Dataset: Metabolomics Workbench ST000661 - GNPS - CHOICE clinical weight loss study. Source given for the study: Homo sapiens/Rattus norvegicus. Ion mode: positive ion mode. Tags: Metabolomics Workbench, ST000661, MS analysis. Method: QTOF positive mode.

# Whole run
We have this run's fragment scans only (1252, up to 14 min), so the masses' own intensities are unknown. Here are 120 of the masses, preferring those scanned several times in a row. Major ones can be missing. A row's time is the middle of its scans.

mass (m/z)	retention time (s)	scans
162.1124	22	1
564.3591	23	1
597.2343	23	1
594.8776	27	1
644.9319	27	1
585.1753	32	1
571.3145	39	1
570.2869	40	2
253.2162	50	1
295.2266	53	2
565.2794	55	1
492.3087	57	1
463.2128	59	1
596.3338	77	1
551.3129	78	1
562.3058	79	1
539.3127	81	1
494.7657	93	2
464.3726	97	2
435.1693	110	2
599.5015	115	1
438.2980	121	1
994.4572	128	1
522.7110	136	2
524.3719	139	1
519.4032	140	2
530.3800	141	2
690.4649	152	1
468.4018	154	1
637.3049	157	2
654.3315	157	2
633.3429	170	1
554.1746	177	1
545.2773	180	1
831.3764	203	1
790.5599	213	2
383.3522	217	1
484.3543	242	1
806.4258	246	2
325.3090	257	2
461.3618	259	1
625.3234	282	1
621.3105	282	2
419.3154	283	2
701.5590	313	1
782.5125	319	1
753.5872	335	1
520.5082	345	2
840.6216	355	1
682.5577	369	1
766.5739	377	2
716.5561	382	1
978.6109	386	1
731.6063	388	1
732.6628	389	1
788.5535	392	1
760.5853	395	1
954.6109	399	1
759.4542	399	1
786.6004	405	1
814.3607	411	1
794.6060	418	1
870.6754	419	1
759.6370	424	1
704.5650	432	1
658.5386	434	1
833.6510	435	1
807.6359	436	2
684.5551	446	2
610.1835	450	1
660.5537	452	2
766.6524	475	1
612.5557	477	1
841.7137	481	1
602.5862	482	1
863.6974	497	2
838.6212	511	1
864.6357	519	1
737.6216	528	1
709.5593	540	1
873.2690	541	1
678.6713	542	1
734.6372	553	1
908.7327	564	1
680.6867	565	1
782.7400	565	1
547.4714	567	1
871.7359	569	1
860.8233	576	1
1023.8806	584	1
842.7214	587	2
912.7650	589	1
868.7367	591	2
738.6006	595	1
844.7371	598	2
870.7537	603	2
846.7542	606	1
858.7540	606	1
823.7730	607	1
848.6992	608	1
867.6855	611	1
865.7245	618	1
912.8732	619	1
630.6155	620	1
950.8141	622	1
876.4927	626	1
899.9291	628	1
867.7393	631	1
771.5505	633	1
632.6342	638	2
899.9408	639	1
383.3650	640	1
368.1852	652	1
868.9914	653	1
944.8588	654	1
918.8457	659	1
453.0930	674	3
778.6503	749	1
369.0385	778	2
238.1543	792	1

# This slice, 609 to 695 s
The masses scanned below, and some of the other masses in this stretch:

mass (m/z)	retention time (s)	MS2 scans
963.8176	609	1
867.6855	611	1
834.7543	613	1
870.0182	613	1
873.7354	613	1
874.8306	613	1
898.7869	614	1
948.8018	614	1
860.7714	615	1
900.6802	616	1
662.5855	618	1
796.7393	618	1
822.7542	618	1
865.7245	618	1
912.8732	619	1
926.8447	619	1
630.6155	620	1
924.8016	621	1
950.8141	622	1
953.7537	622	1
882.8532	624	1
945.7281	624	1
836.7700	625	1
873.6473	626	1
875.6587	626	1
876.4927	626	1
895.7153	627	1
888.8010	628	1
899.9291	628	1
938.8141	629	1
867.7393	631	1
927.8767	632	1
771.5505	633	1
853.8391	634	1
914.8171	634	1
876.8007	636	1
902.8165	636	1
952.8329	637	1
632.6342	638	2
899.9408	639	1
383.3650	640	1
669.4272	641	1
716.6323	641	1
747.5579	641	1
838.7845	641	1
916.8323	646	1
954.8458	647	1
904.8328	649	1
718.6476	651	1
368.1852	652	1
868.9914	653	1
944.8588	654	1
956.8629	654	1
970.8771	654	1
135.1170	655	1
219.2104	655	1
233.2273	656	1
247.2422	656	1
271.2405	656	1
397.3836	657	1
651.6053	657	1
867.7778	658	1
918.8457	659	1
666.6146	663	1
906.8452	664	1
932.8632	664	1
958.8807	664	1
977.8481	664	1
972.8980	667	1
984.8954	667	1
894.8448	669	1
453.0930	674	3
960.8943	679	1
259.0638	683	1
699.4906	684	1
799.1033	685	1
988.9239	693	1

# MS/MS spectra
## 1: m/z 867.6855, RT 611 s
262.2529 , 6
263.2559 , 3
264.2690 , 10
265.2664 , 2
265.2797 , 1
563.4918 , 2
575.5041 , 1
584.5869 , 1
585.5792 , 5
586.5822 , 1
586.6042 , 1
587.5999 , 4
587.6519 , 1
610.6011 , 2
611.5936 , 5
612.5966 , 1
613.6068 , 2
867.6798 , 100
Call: Ion formula C53H96KO6+; adduct and structure open. Another ion of the same compound would help confirm this.

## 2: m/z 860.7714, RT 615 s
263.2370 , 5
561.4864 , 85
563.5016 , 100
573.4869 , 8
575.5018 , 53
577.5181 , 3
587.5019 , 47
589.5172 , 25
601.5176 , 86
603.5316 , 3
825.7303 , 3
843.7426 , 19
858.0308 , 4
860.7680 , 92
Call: Level 3: TG 51:3 | C54H98O6 | [M+NH4]+.
Peaks: 860.7680 = C54H102NO6+ (precursor); 843.7426 = C54H99O6+; 601.5176 = C39H69O4+; 589.5172 = C38H69O4+; 587.5019 = C38H67O4+; 575.5018 = C37H67O4+; 573.4869 = C37H65O4+; 563.5016 = C36H67O4+; 561.4864 = C36H65O4+; 263.2370 = C18H31O+

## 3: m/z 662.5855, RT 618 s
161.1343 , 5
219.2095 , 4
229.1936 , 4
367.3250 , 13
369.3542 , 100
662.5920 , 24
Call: [M+NH4]+ of CE 18:4, C45H72O2 (rule-based lipid annotation).
Peaks: 662.5920 = C45H76NO2+ (precursor); 367.3250 = C26H41N+•

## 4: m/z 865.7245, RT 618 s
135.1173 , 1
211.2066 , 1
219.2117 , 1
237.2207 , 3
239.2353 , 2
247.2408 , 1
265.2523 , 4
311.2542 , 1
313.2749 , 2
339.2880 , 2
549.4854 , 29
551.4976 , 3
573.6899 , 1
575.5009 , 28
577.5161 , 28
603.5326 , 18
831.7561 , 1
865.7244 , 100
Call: Appears at about the same time as scan 2, and the two masses fit one molecule, C54H98O6, as [M+NH4]+ there and [M+Na]+ here. So this ion is probably C54H98NaO6+.
Peaks: 865.7244 = C54H98NaO6+ (precursor); 313.2749 = C19H37O3+; 265.2523 = C18H33O+; 247.2408 = C18H31+; 237.2207 = C16H29O+; 135.1173 = C10H15+

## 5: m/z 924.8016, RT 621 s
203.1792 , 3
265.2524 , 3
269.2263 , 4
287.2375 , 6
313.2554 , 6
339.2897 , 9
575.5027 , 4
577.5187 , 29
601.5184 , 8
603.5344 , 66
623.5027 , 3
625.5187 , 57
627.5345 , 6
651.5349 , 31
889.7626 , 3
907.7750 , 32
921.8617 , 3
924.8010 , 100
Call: Lipid: TG 56:6 (C59H102O6, [M+NH4]+). Sum composition; the individual chains are not resolved.
Peaks: 924.8010 = C59H106NO6+ (precursor); 907.7750 = C59H103O6+; 651.5349 = C43H71O4+; 627.5345 = C41H71O4+; 625.5187 = C41H69O4+; 623.5027 = C41H67O4+; 603.5344 = C39H71O4+; 601.5184 = C39H69O4+; 577.5187 = C37H69O4+; 575.5027 = C37H67O4+; 339.2897 = C21H39O3+; 287.2375 = C20H31O+; 269.2263 = C20H29+; 203.1792 = C15H23+

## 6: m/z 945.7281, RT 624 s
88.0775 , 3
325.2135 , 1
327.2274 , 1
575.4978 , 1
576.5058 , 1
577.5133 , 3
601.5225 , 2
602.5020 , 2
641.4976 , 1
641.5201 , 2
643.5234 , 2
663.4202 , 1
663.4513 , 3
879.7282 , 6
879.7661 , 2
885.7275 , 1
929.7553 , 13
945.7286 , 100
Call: Elutes with scan 5, and the two masses fit one molecule, C59H102O6, as [M+NH4]+ there and [M+K]+ here. The ion is then C59H102KO6+.

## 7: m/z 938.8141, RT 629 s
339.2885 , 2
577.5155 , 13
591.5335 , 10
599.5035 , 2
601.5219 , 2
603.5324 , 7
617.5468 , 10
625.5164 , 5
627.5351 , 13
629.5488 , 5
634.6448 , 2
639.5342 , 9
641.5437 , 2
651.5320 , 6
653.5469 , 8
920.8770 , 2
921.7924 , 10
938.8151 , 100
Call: triacylglycerol; TG 57:6; C60H104O6; [M+NH4]+.
Peaks: 938.8151 = C60H108NO6+ (precursor); 921.7924 = C60H105O6+; 653.5469 = C43H73O4+; 651.5320 = C43H71O4+; 639.5342 = C42H71O4+; 629.5488 = C41H73O4+; 627.5351 = C41H71O4+; 625.5164 = C41H69O4+; 603.5324 = C39H71O4+; 599.5035 = C39H67O4+; 591.5335 = C38H71O4+; 339.2885 = C21H39O3+

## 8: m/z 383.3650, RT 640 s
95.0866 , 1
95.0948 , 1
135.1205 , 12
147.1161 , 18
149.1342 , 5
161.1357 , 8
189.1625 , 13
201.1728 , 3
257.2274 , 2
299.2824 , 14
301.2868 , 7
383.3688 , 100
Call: Ion formula C28H47+; adduct and structure open. A better scan would help confirm this.

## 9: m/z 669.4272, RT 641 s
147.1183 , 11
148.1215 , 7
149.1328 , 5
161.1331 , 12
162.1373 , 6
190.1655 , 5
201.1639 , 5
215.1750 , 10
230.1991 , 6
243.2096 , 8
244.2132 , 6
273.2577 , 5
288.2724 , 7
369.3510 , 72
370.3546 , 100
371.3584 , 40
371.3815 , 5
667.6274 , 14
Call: Low-mass fragments fit 161.1331 C12H17+, 149.1328 C11H17+.

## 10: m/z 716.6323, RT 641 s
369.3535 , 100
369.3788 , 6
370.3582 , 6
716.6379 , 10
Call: Level 3: CE 22:5 | C49H78O2 | [M+NH4]+.

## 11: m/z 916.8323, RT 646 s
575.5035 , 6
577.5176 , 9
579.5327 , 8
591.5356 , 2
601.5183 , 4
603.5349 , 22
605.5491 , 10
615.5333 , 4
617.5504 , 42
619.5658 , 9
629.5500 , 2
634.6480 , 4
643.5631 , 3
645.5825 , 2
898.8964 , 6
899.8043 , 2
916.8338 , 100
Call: Level 3: TG 55:3 | C58H106O6 | [M+NH4]+.
Peaks: 916.8338 = C58H110NO6+ (precursor); 899.8043 = C58H107O6+; 645.5825 = C42H77O4+; 643.5631 = C42H75O4+; 634.6480 = C42H84NO2+; 629.5500 = C41H73O4+; 619.5658 = C40H75O4+; 617.5504 = C40H73O4+; 615.5333 = C40H71O4+; 605.5491 = C39H73O4+; 603.5349 = C39H71O4+; 601.5183 = C39H69O4+; 591.5356 = C38H71O4+; 579.5327 = C37H71O4+; 577.5176 = C37H69O4+; 575.5035 = C37H67O4+

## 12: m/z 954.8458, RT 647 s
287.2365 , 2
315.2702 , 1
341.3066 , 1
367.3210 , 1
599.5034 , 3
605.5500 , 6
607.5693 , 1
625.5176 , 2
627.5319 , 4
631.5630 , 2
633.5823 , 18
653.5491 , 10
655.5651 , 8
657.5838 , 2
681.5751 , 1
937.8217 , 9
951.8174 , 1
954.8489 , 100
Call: [M+NH4]+ of TG 58:5, C61H108O6 (rule-based lipid annotation).
Peaks: 954.8489 = C61H112NO6+ (precursor); 937.8217 = C61H109O6+; 657.5838 = C43H77O4+; 655.5651 = C43H75O4+; 653.5491 = C43H73O4+; 633.5823 = C41H77O4+; 631.5630 = C41H75O4+; 627.5319 = C41H71O4+; 625.5176 = C41H69O4+; 605.5500 = C39H73O4+; 599.5034 = C39H67O4+; 367.3210 = C23H43O3+; 287.2365 = C20H31O+

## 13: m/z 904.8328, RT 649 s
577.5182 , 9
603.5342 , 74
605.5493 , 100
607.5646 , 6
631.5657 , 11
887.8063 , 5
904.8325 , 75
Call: Level 3: TG 54:2 | C57H106O6 | [M+NH4]+.
Peaks: 904.8325 = C57H110NO6+ (precursor); 887.8063 = C57H107O6+; 631.5657 = C41H75O4+; 607.5646 = C39H75O4+; 605.5493 = C39H73O4+; 603.5342 = C39H71O4+; 577.5182 = C37H69O4+

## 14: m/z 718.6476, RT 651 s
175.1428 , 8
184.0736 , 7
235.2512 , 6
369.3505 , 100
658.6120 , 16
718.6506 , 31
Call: Lipid: CE 22:4 (C49H80O2, [M+NH4]+).
Peaks: 718.6506 = C49H84NO2+ (precursor); 369.3505 = C27H45+

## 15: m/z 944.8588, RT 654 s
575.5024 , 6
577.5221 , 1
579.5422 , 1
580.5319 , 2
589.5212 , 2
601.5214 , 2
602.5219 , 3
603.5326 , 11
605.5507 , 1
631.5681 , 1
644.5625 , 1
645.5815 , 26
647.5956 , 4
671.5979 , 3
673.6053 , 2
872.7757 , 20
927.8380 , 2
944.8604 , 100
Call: Level 3: TG 57:3 | C60H110O6 | [M+NH4]+.
Peaks: 944.8604 = C60H114NO6+ (precursor); 927.8380 = C60H111O6+; 671.5979 = C44H79O4+; 647.5956 = C42H79O4+; 645.5815 = C42H77O4+; 631.5681 = C41H75O4+; 605.5507 = C39H73O4+; 603.5326 = C39H71O4+; 601.5214 = C39H69O4+; 589.5212 = C38H69O4+; 580.5319 = C36H70NO4+; 575.5024 = C37H67O4+

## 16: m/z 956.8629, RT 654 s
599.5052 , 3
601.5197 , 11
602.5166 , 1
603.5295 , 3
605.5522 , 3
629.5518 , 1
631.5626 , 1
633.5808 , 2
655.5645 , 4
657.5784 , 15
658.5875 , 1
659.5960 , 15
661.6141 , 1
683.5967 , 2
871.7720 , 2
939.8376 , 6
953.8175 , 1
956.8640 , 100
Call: triacylglycerol; TG 58:4; C61H110O6; [M+NH4]+.
Peaks: 956.8640 = C61H114NO6+ (precursor); 939.8376 = C61H111O6+; 871.7720 = C56H103O6+; 683.5967 = C45H79O4+; 661.6141 = C43H81O4+; 659.5960 = C43H79O4+; 657.5784 = C43H77O4+; 655.5645 = C43H75O4+; 633.5808 = C41H77O4+; 629.5518 = C41H73O4+; 605.5522 = C39H73O4+; 602.5166 = C38H68NO4+; 601.5197 = C39H69O4+; 599.5052 = C39H67O4+

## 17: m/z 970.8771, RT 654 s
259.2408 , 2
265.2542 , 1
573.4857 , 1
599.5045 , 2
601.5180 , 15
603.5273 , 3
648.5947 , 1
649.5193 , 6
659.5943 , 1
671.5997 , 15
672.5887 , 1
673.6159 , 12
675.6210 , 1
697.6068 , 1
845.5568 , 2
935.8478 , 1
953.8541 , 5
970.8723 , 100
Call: triacylglycerol; TG 59:4; C62H112O6; [M+NH4]+.
Peaks: 970.8723 = C62H116NO6+ (precursor); 953.8541 = C62H113O6+; 673.6159 = C44H81O4+; 671.5997 = C44H79O4+; 659.5943 = C43H79O4+; 648.5947 = C41H78NO4+; 601.5180 = C39H69O4+; 599.5045 = C39H67O4+; 573.4857 = C37H65O4+; 259.2408 = C19H31+

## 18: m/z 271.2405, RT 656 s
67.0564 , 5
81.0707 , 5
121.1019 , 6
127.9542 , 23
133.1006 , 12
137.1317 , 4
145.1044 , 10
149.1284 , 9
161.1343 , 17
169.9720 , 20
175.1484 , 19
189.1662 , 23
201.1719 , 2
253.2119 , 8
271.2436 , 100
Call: Ion formula probably C20H31+. A better scan would help confirm this.

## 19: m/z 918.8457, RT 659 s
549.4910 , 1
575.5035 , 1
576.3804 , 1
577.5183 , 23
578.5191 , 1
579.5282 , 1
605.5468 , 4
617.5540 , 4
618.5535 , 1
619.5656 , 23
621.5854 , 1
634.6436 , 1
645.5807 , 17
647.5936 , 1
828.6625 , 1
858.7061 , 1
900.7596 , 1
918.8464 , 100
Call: [M+NH4]+ of TG 55:2, C58H108O6 (rule-based lipid annotation).
Peaks: 918.8464 = C58H112NO6+ (precursor); 645.5807 = C42H77O4+; 619.5656 = C40H75O4+; 577.5183 = C37H69O4+; 575.5035 = C37H67O4+

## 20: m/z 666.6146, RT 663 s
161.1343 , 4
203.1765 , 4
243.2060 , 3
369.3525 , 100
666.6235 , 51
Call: Level 3: CE 18:2 | C45H76O2 | [M+NH4]+.
Peaks: 666.6235 = C45H80NO2+ (precursor); 369.3525 = C27H45+

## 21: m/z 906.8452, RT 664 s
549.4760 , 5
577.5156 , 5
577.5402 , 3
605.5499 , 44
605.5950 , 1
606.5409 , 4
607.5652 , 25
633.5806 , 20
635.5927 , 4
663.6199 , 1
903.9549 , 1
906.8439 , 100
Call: [M+NH4]+ of TG 54:1, C57H108O6 (rule-based lipid annotation).
Peaks: 906.8439 = C57H112NO6+ (precursor); 633.5806 = C41H77O4+; 607.5652 = C39H75O4+; 605.5499 = C39H73O4+; 549.4760 = C34H63NO4+•

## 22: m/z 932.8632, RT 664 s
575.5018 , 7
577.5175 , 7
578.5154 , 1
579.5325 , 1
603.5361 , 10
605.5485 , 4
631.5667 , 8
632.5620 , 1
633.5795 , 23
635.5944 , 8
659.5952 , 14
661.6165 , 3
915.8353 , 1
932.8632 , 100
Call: Level 3: TG 56:2 | C59H110O6 | [M+NH4]+.
Peaks: 932.8632 = C59H114NO6+ (precursor); 915.8353 = C59H111O6+; 659.5952 = C43H79O4+; 635.5944 = C41H79O4+; 633.5795 = C41H77O4+; 631.5667 = C41H75O4+; 605.5485 = C39H73O4+; 603.5361 = C39H71O4+; 579.5325 = C37H71O4+; 578.5154 = C36H68NO4+; 577.5175 = C37H69O4+; 575.5018 = C37H67O4+

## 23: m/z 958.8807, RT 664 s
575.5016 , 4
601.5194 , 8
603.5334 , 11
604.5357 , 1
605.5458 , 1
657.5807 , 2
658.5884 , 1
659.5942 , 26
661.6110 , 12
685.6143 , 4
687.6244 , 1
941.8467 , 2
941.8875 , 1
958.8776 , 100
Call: triacylglycerol; TG 58:3; C61H112O6; [M+NH4]+. Sum composition; the individual chains are not resolved.
Peaks: 958.8776 = C61H116NO6+ (precursor); 685.6143 = C45H81O4+; 661.6110 = C43H81O4+; 659.5942 = C43H79O4+; 657.5807 = C43H77O4+; 603.5334 = C39H71O4+; 601.5194 = C39H69O4+; 575.5016 = C37H67O4+

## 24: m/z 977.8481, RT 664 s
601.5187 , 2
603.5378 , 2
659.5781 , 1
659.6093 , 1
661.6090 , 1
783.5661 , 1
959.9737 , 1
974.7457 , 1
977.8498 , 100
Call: Likely formula C62H114O6 ([M+Na]+, ion C62H114NaO6+).

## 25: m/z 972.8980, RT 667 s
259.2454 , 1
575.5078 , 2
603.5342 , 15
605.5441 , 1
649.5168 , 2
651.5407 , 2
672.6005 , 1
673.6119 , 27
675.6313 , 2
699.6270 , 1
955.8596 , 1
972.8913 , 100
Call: Lipid: TG 59:3 (C62H114O6, [M+NH4]+).
Peaks: 972.8913 = C62H118NO6+ (precursor); 699.6270 = C46H83O4+; 675.6313 = C44H83O4+; 673.6119 = C44H81O4+; 603.5342 = C39H71O4+

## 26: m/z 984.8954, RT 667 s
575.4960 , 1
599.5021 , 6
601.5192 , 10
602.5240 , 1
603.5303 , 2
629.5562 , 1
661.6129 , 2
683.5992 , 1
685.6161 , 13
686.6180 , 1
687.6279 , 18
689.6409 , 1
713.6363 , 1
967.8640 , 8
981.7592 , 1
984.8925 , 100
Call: Level 3: TG 60:4 | C63H114O6 | [M+NH4]+.
Peaks: 984.8925 = C63H118NO6+ (precursor); 967.8640 = C63H115O6+; 689.6409 = C45H85O4+; 687.6279 = C45H83O4+; 683.5992 = C45H79O4+; 661.6129 = C43H81O4+; 601.5192 = C39H69O4+; 599.5021 = C39H67O4+

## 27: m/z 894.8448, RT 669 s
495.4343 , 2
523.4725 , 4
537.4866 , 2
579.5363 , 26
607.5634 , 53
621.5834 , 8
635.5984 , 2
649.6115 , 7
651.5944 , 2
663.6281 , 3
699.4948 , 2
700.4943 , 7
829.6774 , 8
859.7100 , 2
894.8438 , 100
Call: Level 3: TG 53:0 | C56H108O6 | [M+NH4]+.
Peaks: 894.8438 = C56H112NO6+ (precursor); 663.6281 = C43H83O4+; 649.6115 = C42H81O4+; 621.5834 = C40H77O4+; 607.5634 = C39H75O4+; 579.5363 = C37H71O4+; 523.4725 = C33H63O4+

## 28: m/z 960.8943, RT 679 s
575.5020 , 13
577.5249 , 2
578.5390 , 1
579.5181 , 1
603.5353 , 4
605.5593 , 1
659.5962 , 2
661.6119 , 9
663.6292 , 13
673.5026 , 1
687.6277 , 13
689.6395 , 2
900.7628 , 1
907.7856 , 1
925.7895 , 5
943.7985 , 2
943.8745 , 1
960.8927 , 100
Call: Lipid: TG 58:2 (C61H114O6, [M+NH4]+). Sum composition; the individual chains are not resolved.
Peaks: 960.8927 = C61H118NO6+ (precursor); 687.6277 = C45H83O4+; 663.6292 = C43H83O4+; 661.6119 = C43H81O4+; 659.5962 = C43H79O4+; 603.5353 = C39H71O4+; 575.5020 = C37H67O4+

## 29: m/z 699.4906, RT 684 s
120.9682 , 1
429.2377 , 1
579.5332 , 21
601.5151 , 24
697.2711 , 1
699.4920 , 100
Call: Likely formula C37H73O8P ([M+Na]+, ion C37H73NaO8P+). Estimated probability 0.99. Class: Glycerophospholipids.
Peaks: 699.4920 = C37H73NaO8P+ (precursor); 601.5151 = C37H70NaO4+; 579.5332 = C35H72NaO4+; 429.2377 = C20H39NaO6P+

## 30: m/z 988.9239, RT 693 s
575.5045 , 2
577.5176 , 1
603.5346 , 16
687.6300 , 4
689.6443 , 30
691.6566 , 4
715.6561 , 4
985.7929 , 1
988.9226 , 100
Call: [M+NH4]+ of TG 60:2, C63H118O6 (rule-based lipid annotation).
Peaks: 988.9226 = C63H122NO6+ (precursor); 691.6566 = C45H87O4+; 689.6443 = C45H85O4+; 687.6300 = C45H83O4+; 603.5346 = C39H71O4+; 577.5176 = C37H69O4+; 575.5045 = C37H67O4+

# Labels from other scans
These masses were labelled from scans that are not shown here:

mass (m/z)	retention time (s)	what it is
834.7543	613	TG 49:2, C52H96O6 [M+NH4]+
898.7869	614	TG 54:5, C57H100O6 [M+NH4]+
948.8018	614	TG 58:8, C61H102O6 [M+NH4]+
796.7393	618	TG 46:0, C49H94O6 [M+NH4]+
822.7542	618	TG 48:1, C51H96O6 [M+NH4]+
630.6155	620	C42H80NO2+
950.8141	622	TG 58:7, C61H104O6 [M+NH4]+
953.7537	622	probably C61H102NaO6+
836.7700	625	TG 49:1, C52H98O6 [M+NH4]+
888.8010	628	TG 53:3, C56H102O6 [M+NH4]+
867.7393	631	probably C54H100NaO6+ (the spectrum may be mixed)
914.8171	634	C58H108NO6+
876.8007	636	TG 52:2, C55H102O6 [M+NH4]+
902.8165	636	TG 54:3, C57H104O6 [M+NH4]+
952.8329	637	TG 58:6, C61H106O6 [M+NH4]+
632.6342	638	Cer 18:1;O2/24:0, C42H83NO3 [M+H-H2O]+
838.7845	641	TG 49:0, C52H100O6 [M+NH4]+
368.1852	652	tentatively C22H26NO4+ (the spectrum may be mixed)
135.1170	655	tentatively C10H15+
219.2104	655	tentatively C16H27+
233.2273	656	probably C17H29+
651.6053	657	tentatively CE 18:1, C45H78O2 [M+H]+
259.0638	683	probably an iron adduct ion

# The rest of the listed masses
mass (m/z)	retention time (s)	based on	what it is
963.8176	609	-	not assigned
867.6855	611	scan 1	probably C53H96KO6+
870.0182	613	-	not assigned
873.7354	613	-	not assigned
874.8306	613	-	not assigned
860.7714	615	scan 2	TG 51:3, C54H98O6 [M+NH4]+
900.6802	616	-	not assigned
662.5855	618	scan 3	CE 18:4, C45H72O2 [M+NH4]+
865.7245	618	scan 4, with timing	probably [M+Na]+ of the molecule that gives 860.7714 (TG 51:3)
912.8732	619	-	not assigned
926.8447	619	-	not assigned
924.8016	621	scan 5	TG 56:6, C59H102O6 [M+NH4]+
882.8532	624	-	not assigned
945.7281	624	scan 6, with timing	probably [M+K]+ of the molecule that gives 924.8016 (TG 56:6)
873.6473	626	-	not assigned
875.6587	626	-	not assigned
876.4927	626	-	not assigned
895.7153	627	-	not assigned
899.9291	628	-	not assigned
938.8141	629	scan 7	TG 57:6, C60H104O6 [M+NH4]+
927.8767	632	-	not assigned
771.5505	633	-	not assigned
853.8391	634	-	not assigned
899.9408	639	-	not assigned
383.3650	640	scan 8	probably C28H47+
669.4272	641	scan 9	not assigned
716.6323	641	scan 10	CE 22:5, C49H78O2 [M+NH4]+
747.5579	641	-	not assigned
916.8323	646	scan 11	TG 55:3, C58H106O6 [M+NH4]+
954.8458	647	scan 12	TG 58:5, C61H108O6 [M+NH4]+
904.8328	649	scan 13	TG 54:2, C57H106O6 [M+NH4]+
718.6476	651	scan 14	CE 22:4, C49H80O2 [M+NH4]+
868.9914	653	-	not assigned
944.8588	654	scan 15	TG 57:3, C60H110O6 [M+NH4]+
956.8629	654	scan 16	TG 58:4, C61H110O6 [M+NH4]+
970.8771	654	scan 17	TG 59:4, C62H112O6 [M+NH4]+
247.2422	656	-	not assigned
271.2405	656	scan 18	tentatively C20H31+
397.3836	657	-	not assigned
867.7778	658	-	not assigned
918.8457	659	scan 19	TG 55:2, C58H108O6 [M+NH4]+
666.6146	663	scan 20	CE 18:2, C45H76O2 [M+NH4]+
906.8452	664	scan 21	TG 54:1, C57H108O6 [M+NH4]+
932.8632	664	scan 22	TG 56:2, C59H110O6 [M+NH4]+
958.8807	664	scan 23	TG 58:3, C61H112O6 [M+NH4]+
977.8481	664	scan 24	probably C62H114O6 [M+Na]+
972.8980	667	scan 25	TG 59:3, C62H114O6 [M+NH4]+
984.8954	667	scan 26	TG 60:4, C63H114O6 [M+NH4]+
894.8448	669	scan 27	TG 53:0, C56H108O6 [M+NH4]+
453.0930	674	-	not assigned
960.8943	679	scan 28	TG 58:2, C61H114O6 [M+NH4]+
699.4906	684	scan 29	probably C37H73O8P [M+Na]+
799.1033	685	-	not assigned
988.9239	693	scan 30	TG 60:2, C63H118O6 [M+NH4]+

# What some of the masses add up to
- At 615 s, 2 masses probably come from one molecule, TG 51:3 (C54H98O6): 860.7714 [M+NH4]+ and 865.7245 [M+Na]+.
- At 621 s, 2 masses probably come from one molecule, TG 56:6 (C59H102O6): 924.8016 [M+NH4]+ and 945.7281 [M+K]+.